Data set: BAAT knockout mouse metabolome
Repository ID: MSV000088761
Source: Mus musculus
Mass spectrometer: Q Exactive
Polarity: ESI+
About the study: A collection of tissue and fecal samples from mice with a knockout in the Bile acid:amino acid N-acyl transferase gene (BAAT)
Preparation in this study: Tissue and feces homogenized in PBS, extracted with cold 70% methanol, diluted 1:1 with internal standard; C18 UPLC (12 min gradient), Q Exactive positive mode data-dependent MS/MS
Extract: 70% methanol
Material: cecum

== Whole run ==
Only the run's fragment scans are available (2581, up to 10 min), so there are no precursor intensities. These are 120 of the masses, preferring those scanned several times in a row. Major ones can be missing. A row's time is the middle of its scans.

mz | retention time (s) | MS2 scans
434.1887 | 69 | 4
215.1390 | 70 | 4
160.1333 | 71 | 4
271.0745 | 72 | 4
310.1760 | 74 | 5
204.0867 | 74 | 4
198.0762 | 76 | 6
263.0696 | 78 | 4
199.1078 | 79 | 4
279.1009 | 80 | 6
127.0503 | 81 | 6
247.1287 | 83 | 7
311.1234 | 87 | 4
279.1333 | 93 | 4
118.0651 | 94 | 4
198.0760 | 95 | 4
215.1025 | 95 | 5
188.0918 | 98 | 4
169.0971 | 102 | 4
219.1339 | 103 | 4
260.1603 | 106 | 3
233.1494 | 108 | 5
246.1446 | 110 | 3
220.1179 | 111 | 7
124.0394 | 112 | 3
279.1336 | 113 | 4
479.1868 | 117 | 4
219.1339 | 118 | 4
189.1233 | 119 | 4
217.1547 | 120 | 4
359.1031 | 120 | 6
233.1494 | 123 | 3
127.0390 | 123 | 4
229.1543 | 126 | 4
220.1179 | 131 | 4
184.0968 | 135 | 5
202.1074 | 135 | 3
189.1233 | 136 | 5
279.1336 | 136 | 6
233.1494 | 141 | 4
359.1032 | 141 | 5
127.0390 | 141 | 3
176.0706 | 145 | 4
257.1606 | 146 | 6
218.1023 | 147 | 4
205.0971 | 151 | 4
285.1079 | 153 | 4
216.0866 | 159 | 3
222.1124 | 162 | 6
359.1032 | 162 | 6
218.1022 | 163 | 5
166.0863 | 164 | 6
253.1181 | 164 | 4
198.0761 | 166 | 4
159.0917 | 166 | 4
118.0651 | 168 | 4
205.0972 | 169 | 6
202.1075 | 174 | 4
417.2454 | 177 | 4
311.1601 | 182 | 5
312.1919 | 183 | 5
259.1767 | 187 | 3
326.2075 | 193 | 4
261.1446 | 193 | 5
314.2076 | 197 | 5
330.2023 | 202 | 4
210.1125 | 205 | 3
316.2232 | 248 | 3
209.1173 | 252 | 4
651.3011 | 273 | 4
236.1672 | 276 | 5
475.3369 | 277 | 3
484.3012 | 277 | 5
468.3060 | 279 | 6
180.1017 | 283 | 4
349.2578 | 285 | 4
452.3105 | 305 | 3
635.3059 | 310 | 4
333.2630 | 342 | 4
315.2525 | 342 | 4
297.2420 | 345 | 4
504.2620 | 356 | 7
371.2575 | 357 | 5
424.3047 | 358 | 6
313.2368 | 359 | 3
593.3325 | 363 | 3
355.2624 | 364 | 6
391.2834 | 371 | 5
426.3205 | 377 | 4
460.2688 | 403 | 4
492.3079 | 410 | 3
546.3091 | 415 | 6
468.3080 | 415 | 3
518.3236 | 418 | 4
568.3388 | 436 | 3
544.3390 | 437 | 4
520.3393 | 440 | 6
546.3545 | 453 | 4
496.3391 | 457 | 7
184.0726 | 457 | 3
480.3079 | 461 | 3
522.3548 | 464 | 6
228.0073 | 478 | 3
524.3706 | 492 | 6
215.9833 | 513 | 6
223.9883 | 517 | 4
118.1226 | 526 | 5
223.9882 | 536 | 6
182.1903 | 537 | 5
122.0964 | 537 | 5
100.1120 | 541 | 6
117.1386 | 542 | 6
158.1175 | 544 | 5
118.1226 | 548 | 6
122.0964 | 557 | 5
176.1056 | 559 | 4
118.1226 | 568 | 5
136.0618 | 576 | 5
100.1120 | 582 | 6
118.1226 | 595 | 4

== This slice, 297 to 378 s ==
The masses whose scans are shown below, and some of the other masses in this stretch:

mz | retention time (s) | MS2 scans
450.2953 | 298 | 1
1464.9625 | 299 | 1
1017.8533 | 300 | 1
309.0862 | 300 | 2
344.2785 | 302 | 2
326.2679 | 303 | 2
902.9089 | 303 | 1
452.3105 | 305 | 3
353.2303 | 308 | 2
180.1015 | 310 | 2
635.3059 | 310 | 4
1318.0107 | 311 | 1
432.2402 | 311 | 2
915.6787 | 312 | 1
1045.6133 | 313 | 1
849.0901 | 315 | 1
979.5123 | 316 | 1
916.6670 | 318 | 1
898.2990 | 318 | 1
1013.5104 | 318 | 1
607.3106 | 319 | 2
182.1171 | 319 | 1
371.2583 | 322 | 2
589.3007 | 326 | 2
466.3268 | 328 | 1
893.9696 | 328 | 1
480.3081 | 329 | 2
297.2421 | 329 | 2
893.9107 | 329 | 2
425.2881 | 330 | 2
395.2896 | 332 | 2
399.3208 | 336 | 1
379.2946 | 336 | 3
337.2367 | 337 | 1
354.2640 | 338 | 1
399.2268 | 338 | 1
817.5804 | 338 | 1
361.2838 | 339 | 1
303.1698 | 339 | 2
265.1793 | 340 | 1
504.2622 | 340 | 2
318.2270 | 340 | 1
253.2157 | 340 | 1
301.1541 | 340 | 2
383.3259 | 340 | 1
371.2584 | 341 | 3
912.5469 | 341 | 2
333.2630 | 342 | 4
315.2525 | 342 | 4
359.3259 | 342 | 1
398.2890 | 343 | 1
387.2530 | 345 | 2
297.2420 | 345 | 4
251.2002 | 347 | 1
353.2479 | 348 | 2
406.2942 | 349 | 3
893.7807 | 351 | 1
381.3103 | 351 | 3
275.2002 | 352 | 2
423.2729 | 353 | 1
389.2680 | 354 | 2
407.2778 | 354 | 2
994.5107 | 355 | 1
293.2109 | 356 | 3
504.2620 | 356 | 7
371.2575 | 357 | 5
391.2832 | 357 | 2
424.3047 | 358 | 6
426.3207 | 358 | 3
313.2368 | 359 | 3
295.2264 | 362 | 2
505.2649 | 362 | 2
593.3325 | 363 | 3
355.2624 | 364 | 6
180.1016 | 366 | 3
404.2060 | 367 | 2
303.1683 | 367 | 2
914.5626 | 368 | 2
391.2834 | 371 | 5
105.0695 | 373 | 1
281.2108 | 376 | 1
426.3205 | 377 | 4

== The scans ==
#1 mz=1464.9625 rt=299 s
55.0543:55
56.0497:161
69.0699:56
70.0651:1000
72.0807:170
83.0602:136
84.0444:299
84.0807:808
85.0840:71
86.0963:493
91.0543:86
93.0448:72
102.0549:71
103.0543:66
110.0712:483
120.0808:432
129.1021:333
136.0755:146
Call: Low-mass fragments fit 136.0755 C8H10NO+, 129.1021 C6H13N2O+, 120.0808 C8H10N+, 110.0712 C5H8N3+, 103.0543 C8H7+, 102.0549 C4H8NO2+, 93.0448 C5H5N2+, 91.0543 C7H7+, 86.0963 C5H12N+, 84.0807 C5H10N+, 84.0444 C4H6NO+, 83.0602 C4H7N2+, 72.0807 C4H10N+, 70.0651 C4H8N+, 69.0699 C5H9+, 56.0497 C3H6N+, 55.0543 C4H7+. Possible markers: 120.0808 (phenylalanine immonium), 110.0712 (histidine immonium), 86.0963 (leucine or isoleucine immonium). Formula: undetermined. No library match.

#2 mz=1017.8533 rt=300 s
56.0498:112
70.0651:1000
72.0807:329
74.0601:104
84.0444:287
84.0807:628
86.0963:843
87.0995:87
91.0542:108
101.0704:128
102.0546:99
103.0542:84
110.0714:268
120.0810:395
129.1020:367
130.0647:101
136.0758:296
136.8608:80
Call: Low-mass fragments fit 136.0758 C8H10NO+, 130.0647 C9H8N+, 129.1020 C6H13N2O+, 120.0810 C8H10N+, 110.0714 C5H8N3+, 103.0542 C8H7+, 102.0546 C4H8NO2+, 101.0704 C4H9N2O+, 91.0542 C7H7+, 86.0963 C5H12N+, 84.0807 C5H10N+, 84.0444 C4H6NO+, 74.0601 C3H8NO+, 72.0807 C4H10N+, 70.0651 C4H8N+, 56.0498 C3H6N+. Possible markers: 136.0758 (tyrosine immonium), 120.0810 (phenylalanine immonium), 110.0714 (histidine immonium). Formula: undetermined. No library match.

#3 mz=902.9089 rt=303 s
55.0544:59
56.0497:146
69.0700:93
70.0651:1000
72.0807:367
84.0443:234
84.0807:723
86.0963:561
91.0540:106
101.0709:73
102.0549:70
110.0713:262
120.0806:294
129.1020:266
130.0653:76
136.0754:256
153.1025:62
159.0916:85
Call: Low-mass fragments fit 159.0916 C10H11N2+, 153.1025 C8H13N2O+, 136.0754 C8H10NO+, 130.0653 C9H8N+, 129.1020 C6H13N2O+, 120.0806 C8H10N+, 110.0713 C5H8N3+, 102.0549 C4H8NO2+, 101.0709 C4H9N2O+, 91.0540 C7H7+, 86.0963 C5H12N+, 84.0807 C5H10N+, 84.0443 C4H6NO+, 72.0807 C4H10N+, 70.0651 C4H8N+, 69.0700 C5H9+, 56.0497 C3H6N+, 55.0544 C4H7+. Possible markers: 136.0754 (tyrosine immonium), 120.0806 (phenylalanine immonium), 110.0713 (histidine immonium). Formula: undetermined. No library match.

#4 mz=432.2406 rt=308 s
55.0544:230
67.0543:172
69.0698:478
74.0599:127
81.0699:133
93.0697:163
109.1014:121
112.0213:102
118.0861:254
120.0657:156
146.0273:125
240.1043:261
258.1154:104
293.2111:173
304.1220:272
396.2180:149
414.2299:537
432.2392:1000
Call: Ion formula probably C21H38NO6S+.
Peak formulas, by exact mass: m/z 432.2392 precursor; m/z 414.2299 C21H36NO5S+; m/z 304.1220 C13H22NO5S+; m/z 293.2111 C18H29O3+; m/z 258.1154 C12H20NO3S+; m/z 240.1043 C12H18NO2S+; m/z 146.0273 C5H8NO2S+; m/z 120.0657 C4H10NO3+; m/z 118.0861 C5H12NO2+; m/z 112.0213 C5H6NS+; m/z 109.1014 C8H13+; m/z 93.0697 C7H9+; m/z 81.0699 C6H9+; m/z 74.0599 C3H8NO+; m/z 69.0698 C5H9+; m/z 67.0543 C5H7+; m/z 55.0544 C4H7+

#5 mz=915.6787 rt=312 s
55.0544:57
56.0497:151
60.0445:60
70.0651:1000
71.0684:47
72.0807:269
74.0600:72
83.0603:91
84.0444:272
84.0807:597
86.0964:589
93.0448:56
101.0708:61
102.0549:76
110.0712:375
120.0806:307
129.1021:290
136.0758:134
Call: Low-mass fragments fit 136.0758 C8H10NO+, 129.1021 C6H13N2O+, 120.0806 C8H10N+, 110.0712 C5H8N3+, 102.0549 C4H8NO2+, 101.0708 C4H9N2O+, 93.0448 C5H5N2+, 86.0964 C5H12N+, 84.0807 C5H10N+, 84.0444 C4H6NO+, 83.0603 C4H7N2+, 74.0600 C3H8NO+, 72.0807 C4H10N+, 70.0651 C4H8N+, 60.0445 C2H6NO+, 56.0497 C3H6N+, 55.0544 C4H7+. Possible markers: 120.0806 (phenylalanine immonium), 110.0712 (histidine immonium), 86.0964 (leucine or isoleucine immonium). Formula: undetermined. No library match.

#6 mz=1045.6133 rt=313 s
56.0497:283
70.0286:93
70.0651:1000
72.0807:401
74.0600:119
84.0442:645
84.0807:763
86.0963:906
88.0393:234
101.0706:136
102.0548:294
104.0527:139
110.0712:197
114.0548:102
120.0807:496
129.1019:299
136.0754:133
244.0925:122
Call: Low-mass fragments fit 136.0754 C8H10NO+, 129.1019 C6H13N2O+, 120.0807 C8H10N+, 114.0548 C5H8NO2+, 110.0712 C5H8N3+, 102.0548 C4H8NO2+, 101.0706 C4H9N2O+, 88.0393 C3H6NO2+, 86.0963 C5H12N+, 84.0807 C5H10N+, 84.0442 C4H6NO+, 74.0600 C3H8NO+, 72.0807 C4H10N+, 70.0651 C4H8N+, 70.0286 C3H4NO+, 56.0497 C3H6N+. Possible markers: 120.0807 (phenylalanine immonium), 110.0712 (histidine immonium), 86.0963 (leucine or isoleucine immonium). Formula: undetermined. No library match.

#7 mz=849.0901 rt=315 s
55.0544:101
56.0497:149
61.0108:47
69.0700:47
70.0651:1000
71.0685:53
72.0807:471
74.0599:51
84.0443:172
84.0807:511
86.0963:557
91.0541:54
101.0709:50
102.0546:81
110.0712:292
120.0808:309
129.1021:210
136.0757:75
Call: Low-mass fragments fit 136.0757 C8H10NO+, 129.1021 C6H13N2O+, 120.0808 C8H10N+, 110.0712 C5H8N3+, 102.0546 C4H8NO2+, 101.0709 C4H9N2O+, 91.0541 C7H7+, 86.0963 C5H12N+, 84.0807 C5H10N+, 84.0443 C4H6NO+, 74.0599 C3H8NO+, 72.0807 C4H10N+, 70.0651 C4H8N+, 56.0497 C3H6N+, 55.0544 C4H7+. Possible markers: 120.0808 (phenylalanine immonium), 110.0712 (histidine immonium), 86.0963 (leucine or isoleucine immonium). Formula: undetermined. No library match.

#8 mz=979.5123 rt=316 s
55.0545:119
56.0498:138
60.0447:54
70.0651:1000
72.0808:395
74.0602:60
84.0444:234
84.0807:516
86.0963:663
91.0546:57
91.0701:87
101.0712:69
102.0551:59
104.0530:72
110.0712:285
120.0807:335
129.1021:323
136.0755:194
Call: Low-mass fragments fit 136.0755 C8H10NO+, 129.1021 C6H13N2O+, 120.0807 C8H10N+, 110.0712 C5H8N3+, 102.0551 C4H8NO2+, 101.0712 C4H9N2O+, 91.0546 C7H7+, 86.0963 C5H12N+, 84.0807 C5H10N+, 84.0444 C4H6NO+, 74.0602 C3H8NO+, 72.0808 C4H10N+, 70.0651 C4H8N+, 60.0447 C2H6NO+, 56.0498 C3H6N+, 55.0545 C4H7+. Possible markers: 136.0755 (tyrosine immonium), 120.0807 (phenylalanine immonium), 110.0712 (histidine immonium). Formula: undetermined. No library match.

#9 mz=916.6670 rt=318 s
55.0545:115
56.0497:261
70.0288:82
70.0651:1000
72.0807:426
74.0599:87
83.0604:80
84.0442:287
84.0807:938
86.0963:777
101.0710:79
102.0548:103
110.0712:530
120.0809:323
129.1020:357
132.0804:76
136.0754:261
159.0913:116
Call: Low-mass fragments fit 159.0913 C10H11N2+, 136.0754 C8H10NO+, 132.0804 C9H10N+, 129.1020 C6H13N2O+, 120.0809 C8H10N+, 110.0712 C5H8N3+, 102.0548 C4H8NO2+, 101.0710 C4H9N2O+, 86.0963 C5H12N+, 84.0807 C5H10N+, 84.0442 C4H6NO+, 83.0604 C4H7N2+, 74.0599 C3H8NO+, 72.0807 C4H10N+, 70.0651 C4H8N+, 70.0288 C3H4NO+, 56.0497 C3H6N+, 55.0545 C4H7+. Possible markers: 136.0754 (tyrosine immonium), 120.0809 (phenylalanine immonium), 110.0712 (histidine immonium). Formula: undetermined. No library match.

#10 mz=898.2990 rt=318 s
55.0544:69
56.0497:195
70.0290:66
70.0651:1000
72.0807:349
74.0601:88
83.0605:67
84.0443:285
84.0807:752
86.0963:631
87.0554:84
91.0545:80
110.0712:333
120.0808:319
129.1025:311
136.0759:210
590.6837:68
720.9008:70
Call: Low-mass fragments fit 136.0759 C8H10NO+, 129.1025 C6H13N2O+, 120.0808 C8H10N+, 110.0712 C5H8N3+, 91.0545 C7H7+, 87.0554 C3H7N2O+, 86.0963 C5H12N+, 84.0807 C5H10N+, 84.0443 C4H6NO+, 83.0605 C4H7N2+, 74.0601 C3H8NO+, 72.0807 C4H10N+, 70.0651 C4H8N+, 70.0290 C3H4NO+, 56.0497 C3H6N+, 55.0544 C4H7+. Possible markers: 136.0759 (tyrosine immonium), 120.0808 (phenylalanine immonium), 110.0712 (histidine immonium). Formula: undetermined. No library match.

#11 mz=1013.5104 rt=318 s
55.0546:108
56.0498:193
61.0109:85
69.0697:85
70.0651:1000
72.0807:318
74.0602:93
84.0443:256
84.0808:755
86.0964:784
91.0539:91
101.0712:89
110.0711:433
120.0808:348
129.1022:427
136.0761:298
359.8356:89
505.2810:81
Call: Low-mass fragments fit 136.0761 C8H10NO+, 129.1022 C6H13N2O+, 120.0808 C8H10N+, 110.0711 C5H8N3+, 101.0712 C4H9N2O+, 91.0539 C7H7+, 86.0964 C5H12N+, 84.0808 C5H10N+, 84.0443 C4H6NO+, 74.0602 C3H8NO+, 72.0807 C4H10N+, 70.0651 C4H8N+, 69.0697 C5H9+, 56.0498 C3H6N+, 55.0546 C4H7+. Possible markers: 136.0761 (tyrosine immonium), 120.0808 (phenylalanine immonium), 110.0711 (histidine immonium). Formula: undetermined. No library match.

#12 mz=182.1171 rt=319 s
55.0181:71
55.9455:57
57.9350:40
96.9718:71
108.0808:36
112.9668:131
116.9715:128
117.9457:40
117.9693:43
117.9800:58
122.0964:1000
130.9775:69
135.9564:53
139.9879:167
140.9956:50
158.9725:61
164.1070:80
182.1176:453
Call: Ion C10H16NO2+, likely [M+H]+ of C10H15NO2; structure open.
Peak formulas, by exact mass: m/z 182.1176 precursor; m/z 164.1070 C10H14NO+; m/z 122.0964 C8H12N+; m/z 55.0181 C3H3O+

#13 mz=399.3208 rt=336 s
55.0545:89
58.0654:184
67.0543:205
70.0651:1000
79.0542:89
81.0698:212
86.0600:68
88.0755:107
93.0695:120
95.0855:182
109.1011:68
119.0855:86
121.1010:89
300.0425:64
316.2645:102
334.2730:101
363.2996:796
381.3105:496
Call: Ion C22H43N2O4+, likely [M+H]+ of C22H42N2O4; structure open.
Peak formulas, by exact mass: m/z 381.3105 C22H41N2O3+; m/z 363.2996 C22H39N2O2+; m/z 334.2730 C21H36NO2+; m/z 316.2645 C21H34NO+; m/z 121.1010 C9H13+; m/z 119.0855 C9H11+; m/z 109.1011 C8H13+; m/z 95.0855 C7H11+; m/z 93.0695 C7H9+; m/z 88.0755 C4H10NO+; m/z 86.0600 C4H8NO+; m/z 81.0698 C6H9+; m/z 79.0542 C6H7+; m/z 70.0651 C4H8N+; m/z 67.0543 C5H7+; m/z 58.0654 C3H8N+; m/z 55.0545 C4H7+

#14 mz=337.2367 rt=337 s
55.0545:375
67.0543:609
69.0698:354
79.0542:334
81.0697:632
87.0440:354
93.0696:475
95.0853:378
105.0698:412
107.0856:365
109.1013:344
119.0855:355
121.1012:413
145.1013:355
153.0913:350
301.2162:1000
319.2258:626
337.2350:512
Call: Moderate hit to PGB1, CCCCCC(O)C=CC1=C(CCCCCCC(=O)O)C(=O)CC1; C20H32O4 as [M+H]+. The formula is firmer than the structure.
Peak formulas, by exact mass: m/z 337.2350 precursor; m/z 319.2258 C20H31O3+; m/z 301.2162 C20H29O2+; m/z 145.1013 C11H13+; m/z 121.1012 C9H13+; m/z 119.0855 C9H11+; m/z 107.0856 C8H11+; m/z 105.0698 C8H9+; m/z 95.0853 C7H11+; m/z 93.0696 C7H9+; m/z 87.0440 C4H7O2+; m/z 81.0697 C6H9+; m/z 79.0542 C6H7+; m/z 69.0698 C5H9+; m/z 67.0543 C5H7+; m/z 55.0545 C4H7+

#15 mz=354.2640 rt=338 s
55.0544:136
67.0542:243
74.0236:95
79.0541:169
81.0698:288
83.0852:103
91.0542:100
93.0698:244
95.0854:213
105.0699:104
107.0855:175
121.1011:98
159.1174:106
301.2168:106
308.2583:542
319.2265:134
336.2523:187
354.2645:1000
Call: Ion C20H36NO4+, likely [M+H]+ of C20H35NO4; structure open.
Peak formulas, by exact mass: m/z 354.2645 precursor; m/z 336.2523 C20H34NO3+; m/z 319.2265 C20H31O3+; m/z 308.2583 C19H34NO2+; m/z 301.2168 C20H29O2+; m/z 159.1174 C12H15+; m/z 121.1011 C9H13+; m/z 107.0855 C8H11+; m/z 105.0699 C8H9+; m/z 95.0854 C7H11+; m/z 93.0698 C7H9+; m/z 91.0542 C7H7+; m/z 83.0852 C6H11+; m/z 81.0698 C6H9+; m/z 79.0541 C6H7+; m/z 74.0236 C2H4NO2+; m/z 67.0542 C5H7+; m/z 55.0544 C4H7+

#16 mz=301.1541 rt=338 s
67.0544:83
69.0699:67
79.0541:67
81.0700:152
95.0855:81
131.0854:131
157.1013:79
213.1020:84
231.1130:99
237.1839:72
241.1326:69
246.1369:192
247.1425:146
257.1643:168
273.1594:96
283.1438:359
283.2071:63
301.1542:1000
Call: Ion C17H21N2O3+, likely [M+H]+ of C17H20N2O3; structure open.
Peak formulas, by exact mass: m/z 301.1542 precursor; m/z 283.1438 C17H19N2O2+; m/z 273.1594 C16H21N2O2+; m/z 257.1643 C16H21N2O+; m/z 246.1369 C14H18N2O2+•; m/z 241.1326 C15H17N2O+; m/z 231.1130 C13H15N2O2+; m/z 213.1020 C13H13N2O+; m/z 157.1013 C12H13+; m/z 131.0854 C10H11+; m/z 95.0855 C7H11+; m/z 81.0700 C6H9+; m/z 79.0541 C6H7+; m/z 69.0699 C5H9+; m/z 67.0544 C5H7+
Chance of each structure for C17H20N2O3 [M+H]+: C=CC1=C(C)C(=O)NC1=CC1=NC(C)C(CCC(=O)O)=C1C, p=0.17; C=CC1=C(C)C(=Cc2[nH]c(C)c(CCC(=O)O)c2C)NC1=O, p=0.06; something else, p=0.77

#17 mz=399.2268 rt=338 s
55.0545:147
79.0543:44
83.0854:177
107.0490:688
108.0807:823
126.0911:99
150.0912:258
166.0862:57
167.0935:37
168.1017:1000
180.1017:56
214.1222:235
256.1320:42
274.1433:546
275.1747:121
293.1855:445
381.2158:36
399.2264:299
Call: Ion C23H31N2O4+, likely [M+H]+ of C23H30N2O4; structure open.
Peak formulas, by exact mass: m/z 399.2264 precursor; m/z 293.1855 C16H25N2O3+; m/z 275.1747 C16H23N2O2+; m/z 274.1433 C16H20NO3+; m/z 256.1320 C16H18NO2+; m/z 214.1222 C14H16NO+; m/z 180.1017 C10H14NO2+; m/z 168.1017 C9H14NO2+; m/z 166.0862 C9H12NO2+; m/z 150.0912 C9H12NO+; m/z 126.0911 C7H12NO+; m/z 108.0807 C7H10N+; m/z 107.0490 C7H7O+; m/z 83.0854 C6H11+; m/z 79.0543 C6H7+; m/z 55.0545 C4H7+

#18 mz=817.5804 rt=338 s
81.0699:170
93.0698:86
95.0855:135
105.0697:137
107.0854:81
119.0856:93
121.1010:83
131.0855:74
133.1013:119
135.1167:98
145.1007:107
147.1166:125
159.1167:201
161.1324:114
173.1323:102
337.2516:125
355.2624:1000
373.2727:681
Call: Composition C48H81O10+; not identified further. Likely class: Steroids and steroid derivatives.
Peak formulas, by exact mass: m/z 373.2727 C24H37O3+; m/z 355.2624 C24H35O2+; m/z 337.2516 C24H33O+; m/z 173.1323 C13H17+; m/z 161.1324 C12H17+; m/z 159.1167 C12H15+; m/z 147.1166 C11H15+; m/z 145.1007 C11H13+; m/z 135.1167 C10H15+; m/z 133.1013 C10H13+; m/z 131.0855 C10H11+; m/z 121.1010 C9H13+; m/z 119.0856 C9H11+; m/z 107.0854 C8H11+; m/z 105.0697 C8H9+; m/z 95.0855 C7H11+; m/z 93.0698 C7H9+; m/z 81.0699 C6H9+

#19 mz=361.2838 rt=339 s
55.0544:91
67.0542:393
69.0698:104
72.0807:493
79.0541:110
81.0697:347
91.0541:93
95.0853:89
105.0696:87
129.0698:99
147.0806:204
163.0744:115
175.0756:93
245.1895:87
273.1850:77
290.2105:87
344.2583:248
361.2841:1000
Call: Ion formula probably C22H37N2O2+.
Peak formulas, by exact mass: m/z 361.2841 precursor; m/z 344.2583 C22H34NO2+; m/z 290.2105 C18H28NO2+; m/z 273.1850 C18H25O2+; m/z 245.1895 C17H25O+; m/z 175.0756 C11H11O2+; m/z 163.0744 C10H11O2+; m/z 147.0806 C10H11O+; m/z 129.0698 C10H9+; m/z 105.0696 C8H9+; m/z 95.0853 C7H11+; m/z 91.0541 C7H7+; m/z 81.0697 C6H9+; m/z 79.0541 C6H7+; m/z 72.0807 C4H10N+; m/z 69.0698 C5H9+; m/z 67.0542 C5H7+; m/z 55.0544 C4H7+

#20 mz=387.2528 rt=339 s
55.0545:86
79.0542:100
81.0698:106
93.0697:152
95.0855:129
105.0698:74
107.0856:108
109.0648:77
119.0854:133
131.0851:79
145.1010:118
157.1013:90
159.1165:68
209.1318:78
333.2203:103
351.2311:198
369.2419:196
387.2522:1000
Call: Composition C24H35O4+; not identified further.
Peak formulas, by exact mass: m/z 387.2522 precursor; m/z 369.2419 C24H33O3+; m/z 351.2311 C24H31O2+; m/z 333.2203 C24H29O+; m/z 209.1318 C16H17+; m/z 159.1165 C12H15+; m/z 157.1013 C12H13+; m/z 145.1010 C11H13+; m/z 131.0851 C10H11+; m/z 119.0854 C9H11+; m/z 109.0648 C7H9O+; m/z 107.0856 C8H11+; m/z 105.0698 C8H9+; m/z 95.0855 C7H11+; m/z 93.0697 C7H9+; m/z 81.0698 C6H9+; m/z 79.0542 C6H7+; m/z 55.0545 C4H7+

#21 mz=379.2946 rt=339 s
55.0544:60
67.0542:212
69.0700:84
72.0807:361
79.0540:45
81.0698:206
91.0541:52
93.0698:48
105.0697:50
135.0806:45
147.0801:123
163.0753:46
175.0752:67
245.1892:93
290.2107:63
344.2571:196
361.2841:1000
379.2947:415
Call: Ion C22H39N2O3+, likely [M+H]+ of C22H38N2O3; structure open.
Peak formulas, by exact mass: m/z 379.2947 precursor; m/z 361.2841 C22H37N2O2+; m/z 344.2571 C22H34NO2+; m/z 290.2107 C18H28NO2+; m/z 245.1892 C17H25O+; m/z 175.0752 C11H11O2+; m/z 163.0753 C10H11O2+; m/z 147.0801 C10H11O+; m/z 135.0806 C9H11O+; m/z 105.0697 C8H9+; m/z 93.0698 C7H9+; m/z 91.0541 C7H7+; m/z 81.0698 C6H9+; m/z 79.0540 C6H7+; m/z 72.0807 C4H10N+; m/z 69.0700 C5H9+; m/z 67.0542 C5H7+; m/z 55.0544 C4H7+

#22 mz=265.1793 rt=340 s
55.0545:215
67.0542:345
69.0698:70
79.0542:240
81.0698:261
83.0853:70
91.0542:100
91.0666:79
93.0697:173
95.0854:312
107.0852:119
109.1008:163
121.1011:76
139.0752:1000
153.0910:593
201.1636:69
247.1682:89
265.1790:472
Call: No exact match. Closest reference: b-Caryophyllene oxide, C=C1CCC2OC2(C)CCC2C1CC2(C)C ([M+H]+ 221.1900), shifted by +43.9898 (+CO2). That gives C16H24O3 ([M+H]+). The scaffold is a hypothesis.
Peak formulas, by exact mass: m/z 265.1790 precursor; m/z 247.1682 C16H23O2+; m/z 153.0910 C9H13O2+; m/z 139.0752 C8H11O2+; m/z 121.1011 C9H13+; m/z 109.1008 C8H13+; m/z 107.0852 C8H11+; m/z 95.0854 C7H11+; m/z 93.0697 C7H9+; m/z 91.0542 C7H7+; m/z 83.0853 C6H11+; m/z 81.0698 C6H9+; m/z 79.0542 C6H7+; m/z 69.0698 C5H9+; m/z 67.0542 C5H7+; m/z 55.0545 C4H7+

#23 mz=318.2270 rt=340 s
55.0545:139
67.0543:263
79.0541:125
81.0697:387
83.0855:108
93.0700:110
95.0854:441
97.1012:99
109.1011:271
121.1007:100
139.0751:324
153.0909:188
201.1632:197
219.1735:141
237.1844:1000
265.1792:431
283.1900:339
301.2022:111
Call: Ion C16H32NO5+, likely [M+NH4]+ of C16H28O5; structure open.
Peak formulas, by exact mass: m/z 283.1900 C16H27O4+; m/z 265.1792 C16H25O3+; m/z 237.1844 C15H25O2+; m/z 219.1735 C15H23O+; m/z 201.1632 C15H21+; m/z 153.0909 C9H13O2+; m/z 139.0751 C8H11O2+; m/z 121.1007 C9H13+; m/z 109.1011 C8H13+; m/z 97.1012 C7H13+; m/z 95.0854 C7H11+; m/z 93.0700 C7H9+; m/z 83.0855 C6H11+; m/z 81.0697 C6H9+; m/z 79.0541 C6H7+; m/z 67.0543 C5H7+; m/z 55.0545 C4H7+

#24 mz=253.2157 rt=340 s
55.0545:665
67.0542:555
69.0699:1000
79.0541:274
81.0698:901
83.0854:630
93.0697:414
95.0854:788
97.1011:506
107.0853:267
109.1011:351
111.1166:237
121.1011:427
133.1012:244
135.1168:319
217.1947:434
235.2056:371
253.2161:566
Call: Composition C16H29O2+; not identified further.
Peak formulas, by exact mass: m/z 253.2161 precursor; m/z 235.2056 C16H27O+; m/z 217.1947 C16H25+; m/z 135.1168 C10H15+; m/z 133.1012 C10H13+; m/z 121.1011 C9H13+; m/z 111.1166 C8H15+; m/z 109.1011 C8H13+; m/z 107.0853 C8H11+; m/z 97.1011 C7H13+; m/z 95.0854 C7H11+; m/z 93.0697 C7H9+; m/z 83.0854 C6H11+; m/z 81.0698 C6H9+; m/z 79.0541 C6H7+; m/z 69.0699 C5H9+; m/z 67.0542 C5H7+; m/z 55.0545 C4H7+

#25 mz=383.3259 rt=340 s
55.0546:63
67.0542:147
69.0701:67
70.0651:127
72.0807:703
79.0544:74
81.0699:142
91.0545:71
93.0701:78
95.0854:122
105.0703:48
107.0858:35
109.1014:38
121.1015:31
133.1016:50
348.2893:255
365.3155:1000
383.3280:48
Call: Ion C22H43N2O3+, likely [M+H]+ of C22H42N2O3; structure open.
Peak formulas, by exact mass: m/z 383.3280 precursor; m/z 365.3155 C22H41N2O2+; m/z 348.2893 C22H38NO2+; m/z 133.1016 C10H13+; m/z 105.0703 C8H9+; m/z 95.0854 C7H11+; m/z 93.0701 C7H9+; m/z 91.0545 C7H7+; m/z 81.0699 C6H9+; m/z 79.0544 C6H7+; m/z 72.0807 C4H10N+; m/z 70.0651 C4H8N+; m/z 69.0701 C5H9+; m/z 67.0542 C5H7+; m/z 55.0546 C4H7+

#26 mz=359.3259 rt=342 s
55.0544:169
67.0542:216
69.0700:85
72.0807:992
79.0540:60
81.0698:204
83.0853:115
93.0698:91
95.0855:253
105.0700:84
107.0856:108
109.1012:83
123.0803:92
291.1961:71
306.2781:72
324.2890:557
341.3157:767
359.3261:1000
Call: Ion C20H43N2O3+, likely [M+H]+ of C20H42N2O3; structure open.
Peak formulas, by exact mass: m/z 359.3261 precursor; m/z 341.3157 C20H41N2O2+; m/z 324.2890 C20H38NO2+; m/z 306.2781 C20H36NO+; m/z 123.0803 C8H11O+; m/z 109.1012 C8H13+; m/z 107.0856 C8H11+; m/z 105.0700 C8H9+; m/z 95.0855 C7H11+; m/z 93.0698 C7H9+; m/z 83.0853 C6H11+; m/z 81.0698 C6H9+; m/z 79.0540 C6H7+; m/z 72.0807 C4H10N+; m/z 69.0700 C5H9+; m/z 67.0542 C5H7+; m/z 55.0544 C4H7+
Chance of each structure for C20H42N2O3 [M+H]+: NCCCCNC(=O)CCCCCCCCC(O)CCCCCCO (in silico), p=0.09; NCCCCNC(=O)CCCCCCCC(O)CCCCCCCO (in silico), p=0.07; something else, p=0.84

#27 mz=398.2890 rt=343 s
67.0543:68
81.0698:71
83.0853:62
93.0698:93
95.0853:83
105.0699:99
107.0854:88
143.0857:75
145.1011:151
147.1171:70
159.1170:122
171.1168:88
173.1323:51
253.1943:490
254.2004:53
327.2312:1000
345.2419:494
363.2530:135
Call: Ion C22H40NO5+, likely [M+NH4]+ of C22H36O5; structure open.
Peak formulas, by exact mass: m/z 363.2530 C22H35O4+; m/z 345.2419 C22H33O3+; m/z 327.2312 C22H31O2+; m/z 253.1943 C19H25+; m/z 173.1323 C13H17+; m/z 171.1168 C13H15+; m/z 159.1170 C12H15+; m/z 147.1171 C11H15+; m/z 145.1011 C11H13+; m/z 143.0857 C11H11+; m/z 107.0854 C8H11+; m/z 105.0699 C8H9+; m/z 95.0853 C7H11+; m/z 93.0698 C7H9+; m/z 83.0853 C6H11+; m/z 81.0698 C6H9+; m/z 67.0543 C5H7+
Chance of each structure for C22H36O5 [M+NH4]+: Bisnorcholic acid, CC(C(=O)O)C1CCC2C3C(O)CC4CC(O)CCC4(C)C3CC(O)C12C, p=0.40; Dinoravicholic acid, CC(C(=O)O)C1C(O)CC2C3C(O)CC4CC(O)CCC4(C)C3CCC21C, p=0.08; Dinorhyocholic acid, CC(C(=O)O)C1CCC2C3C(O)C(O)C4CC(O)CCC4(C)C3CCC12C, p=0.05; something else, p=0.47

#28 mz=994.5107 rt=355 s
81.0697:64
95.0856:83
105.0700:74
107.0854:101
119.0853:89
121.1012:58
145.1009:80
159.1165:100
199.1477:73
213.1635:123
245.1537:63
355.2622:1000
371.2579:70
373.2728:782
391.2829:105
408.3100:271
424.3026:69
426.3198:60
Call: Low-mass fragments fit 159.1165 C12H15+, 145.1009 C11H13+, 121.1012 C9H13+, 119.0853 C9H11+, 107.0854 C8H11+, 105.0700 C8H9+, 95.0856 C7H11+, 81.0697 C6H9+. Formula: undetermined. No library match.

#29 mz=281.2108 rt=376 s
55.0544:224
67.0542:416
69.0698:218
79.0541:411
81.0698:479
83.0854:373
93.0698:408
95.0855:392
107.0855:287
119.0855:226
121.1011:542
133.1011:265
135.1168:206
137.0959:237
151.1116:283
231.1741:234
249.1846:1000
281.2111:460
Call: Composition C17H29O3+; not identified further.
Peak formulas, by exact mass: m/z 281.2111 precursor; m/z 249.1846 C16H25O2+; m/z 231.1741 C16H23O+; m/z 151.1116 C10H15O+; m/z 137.0959 C9H13O+; m/z 135.1168 C10H15+; m/z 133.1011 C10H13+; m/z 121.1011 C9H13+; m/z 119.0855 C9H11+; m/z 107.0855 C8H11+; m/z 95.0855 C7H11+; m/z 93.0698 C7H9+; m/z 83.0854 C6H11+; m/z 81.0698 C6H9+; m/z 79.0541 C6H7+; m/z 69.0698 C5H9+; m/z 67.0542 C5H7+; m/z 55.0544 C4H7+

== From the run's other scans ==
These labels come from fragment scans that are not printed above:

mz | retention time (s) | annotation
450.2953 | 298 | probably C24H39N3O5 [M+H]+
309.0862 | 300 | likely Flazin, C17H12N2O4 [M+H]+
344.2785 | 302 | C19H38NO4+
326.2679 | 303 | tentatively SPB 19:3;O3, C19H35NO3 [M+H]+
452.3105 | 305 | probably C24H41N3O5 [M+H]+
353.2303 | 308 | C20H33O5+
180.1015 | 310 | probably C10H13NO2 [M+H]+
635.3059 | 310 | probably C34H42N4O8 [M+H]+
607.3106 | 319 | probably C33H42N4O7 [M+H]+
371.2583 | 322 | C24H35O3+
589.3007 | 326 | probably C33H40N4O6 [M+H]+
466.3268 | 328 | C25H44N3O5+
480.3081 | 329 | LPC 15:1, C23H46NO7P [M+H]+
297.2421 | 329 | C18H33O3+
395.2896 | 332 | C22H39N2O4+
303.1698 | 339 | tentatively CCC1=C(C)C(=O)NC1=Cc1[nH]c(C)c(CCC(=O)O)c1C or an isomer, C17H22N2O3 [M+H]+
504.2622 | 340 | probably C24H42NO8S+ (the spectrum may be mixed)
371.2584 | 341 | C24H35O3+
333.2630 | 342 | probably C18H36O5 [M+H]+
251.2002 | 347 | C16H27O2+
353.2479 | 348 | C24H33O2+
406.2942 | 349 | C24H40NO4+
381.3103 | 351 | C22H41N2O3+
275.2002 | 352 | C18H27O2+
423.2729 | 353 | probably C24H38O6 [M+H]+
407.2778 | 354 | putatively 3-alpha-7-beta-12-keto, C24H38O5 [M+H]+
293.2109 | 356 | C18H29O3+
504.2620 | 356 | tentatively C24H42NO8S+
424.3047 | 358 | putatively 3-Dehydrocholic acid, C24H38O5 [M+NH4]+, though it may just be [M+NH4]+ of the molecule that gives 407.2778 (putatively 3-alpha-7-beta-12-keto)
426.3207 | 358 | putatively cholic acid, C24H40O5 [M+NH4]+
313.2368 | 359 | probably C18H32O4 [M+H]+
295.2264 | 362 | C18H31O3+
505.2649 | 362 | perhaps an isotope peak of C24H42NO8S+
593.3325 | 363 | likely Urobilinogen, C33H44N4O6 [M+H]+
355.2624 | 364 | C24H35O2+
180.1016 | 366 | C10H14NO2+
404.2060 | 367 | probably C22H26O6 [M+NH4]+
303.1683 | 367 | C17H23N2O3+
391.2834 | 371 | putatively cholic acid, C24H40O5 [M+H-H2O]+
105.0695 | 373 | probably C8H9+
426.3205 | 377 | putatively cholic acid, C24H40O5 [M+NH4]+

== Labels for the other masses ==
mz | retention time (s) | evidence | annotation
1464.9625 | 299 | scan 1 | unknown
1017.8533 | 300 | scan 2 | unknown
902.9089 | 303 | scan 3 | unknown
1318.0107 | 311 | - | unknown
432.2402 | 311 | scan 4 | tentatively C21H38NO6S+
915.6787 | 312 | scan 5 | unknown
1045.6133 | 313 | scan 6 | unknown
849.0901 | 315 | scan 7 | unknown
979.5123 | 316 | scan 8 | unknown
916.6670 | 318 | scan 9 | unknown
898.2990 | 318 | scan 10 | unknown
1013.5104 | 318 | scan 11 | unknown
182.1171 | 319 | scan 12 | probably C10H15NO2 [M+H]+
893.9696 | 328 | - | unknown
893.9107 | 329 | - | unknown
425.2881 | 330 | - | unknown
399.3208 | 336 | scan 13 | probably C22H42N2O4 [M+H]+
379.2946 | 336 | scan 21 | probably C22H38N2O3 [M+H]+
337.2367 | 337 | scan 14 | tentatively PGB1 or an isomer, C20H32O4 [M+H]+
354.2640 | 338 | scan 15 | probably C20H35NO4 [M+H]+
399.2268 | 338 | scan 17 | probably C23H30N2O4 [M+H]+
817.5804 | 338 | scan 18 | C48H81O10+
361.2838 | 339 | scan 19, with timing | probably [M+H-H2O]+ of the molecule that gives 379.2946 (C22H38N2O3)
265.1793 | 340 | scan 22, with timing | probably [M+H-2H2O]+ of the molecule that gives 318.2270 (C16H28O5)
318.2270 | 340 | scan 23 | probably C16H28O5 [M+NH4]+
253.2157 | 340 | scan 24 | C16H29O2+
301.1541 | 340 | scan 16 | probably C17H20N2O3 [M+H]+
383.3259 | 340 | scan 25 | probably C22H42N2O3 [M+H]+
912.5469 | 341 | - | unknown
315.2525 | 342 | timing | probably [M+H-H2O]+ of the molecule that gives 333.2630 (C18H36O5)
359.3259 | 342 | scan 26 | probably C20H42N2O3 [M+H]+
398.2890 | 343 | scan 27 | probably C22H36O5 [M+NH4]+
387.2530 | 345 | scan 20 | C24H35O4+
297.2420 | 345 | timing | probably [M+H-2H2O]+ of the molecule that gives 333.2630 (C18H36O5)
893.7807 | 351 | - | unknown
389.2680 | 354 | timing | probably [M+H-H2O]+ of the molecule that gives 407.2778 (putatively 3-alpha-7-beta-12-keto)
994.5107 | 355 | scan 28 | unknown
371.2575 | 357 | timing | probably [M+H-2H2O]+ of the molecule that gives 407.2778 (putatively 3-alpha-7-beta-12-keto)
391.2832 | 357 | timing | probably [M+H-H2O]+ of the molecule that gives 426.3207 (putatively cholic acid)
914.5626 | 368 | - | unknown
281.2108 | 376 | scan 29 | C17H29O3+

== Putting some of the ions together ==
- At 336 s, 2 masses probably come from one molecule, C22H38N2O3: 379.2946 [M+H]+ and 361.2838 [M+H-H2O]+.
- At 340 s, 2 masses probably come from one molecule, C16H28O5: 318.2270 [M+NH4]+ and 265.1793 [M+H-2H2O]+.
- At 342 s, 3 masses probably come from one molecule, C18H36O5: 333.2630 [M+H]+, 315.2525 [M+H-H2O]+ and 297.2420 [M+H-2H2O]+.
- At 354 s, 3 masses probably come from one molecule, putatively 3-alpha-7-beta-12-keto (C24H38O5): 407.2778 [M+H]+, 389.2680 [M+H-H2O]+ and 371.2575 [M+H-2H2O]+.
- At 358 s, 2 masses probably come from one molecule, putatively cholic acid (C24H40O5): 426.3207 [M+NH4]+ and 391.2832 [M+H-H2O]+.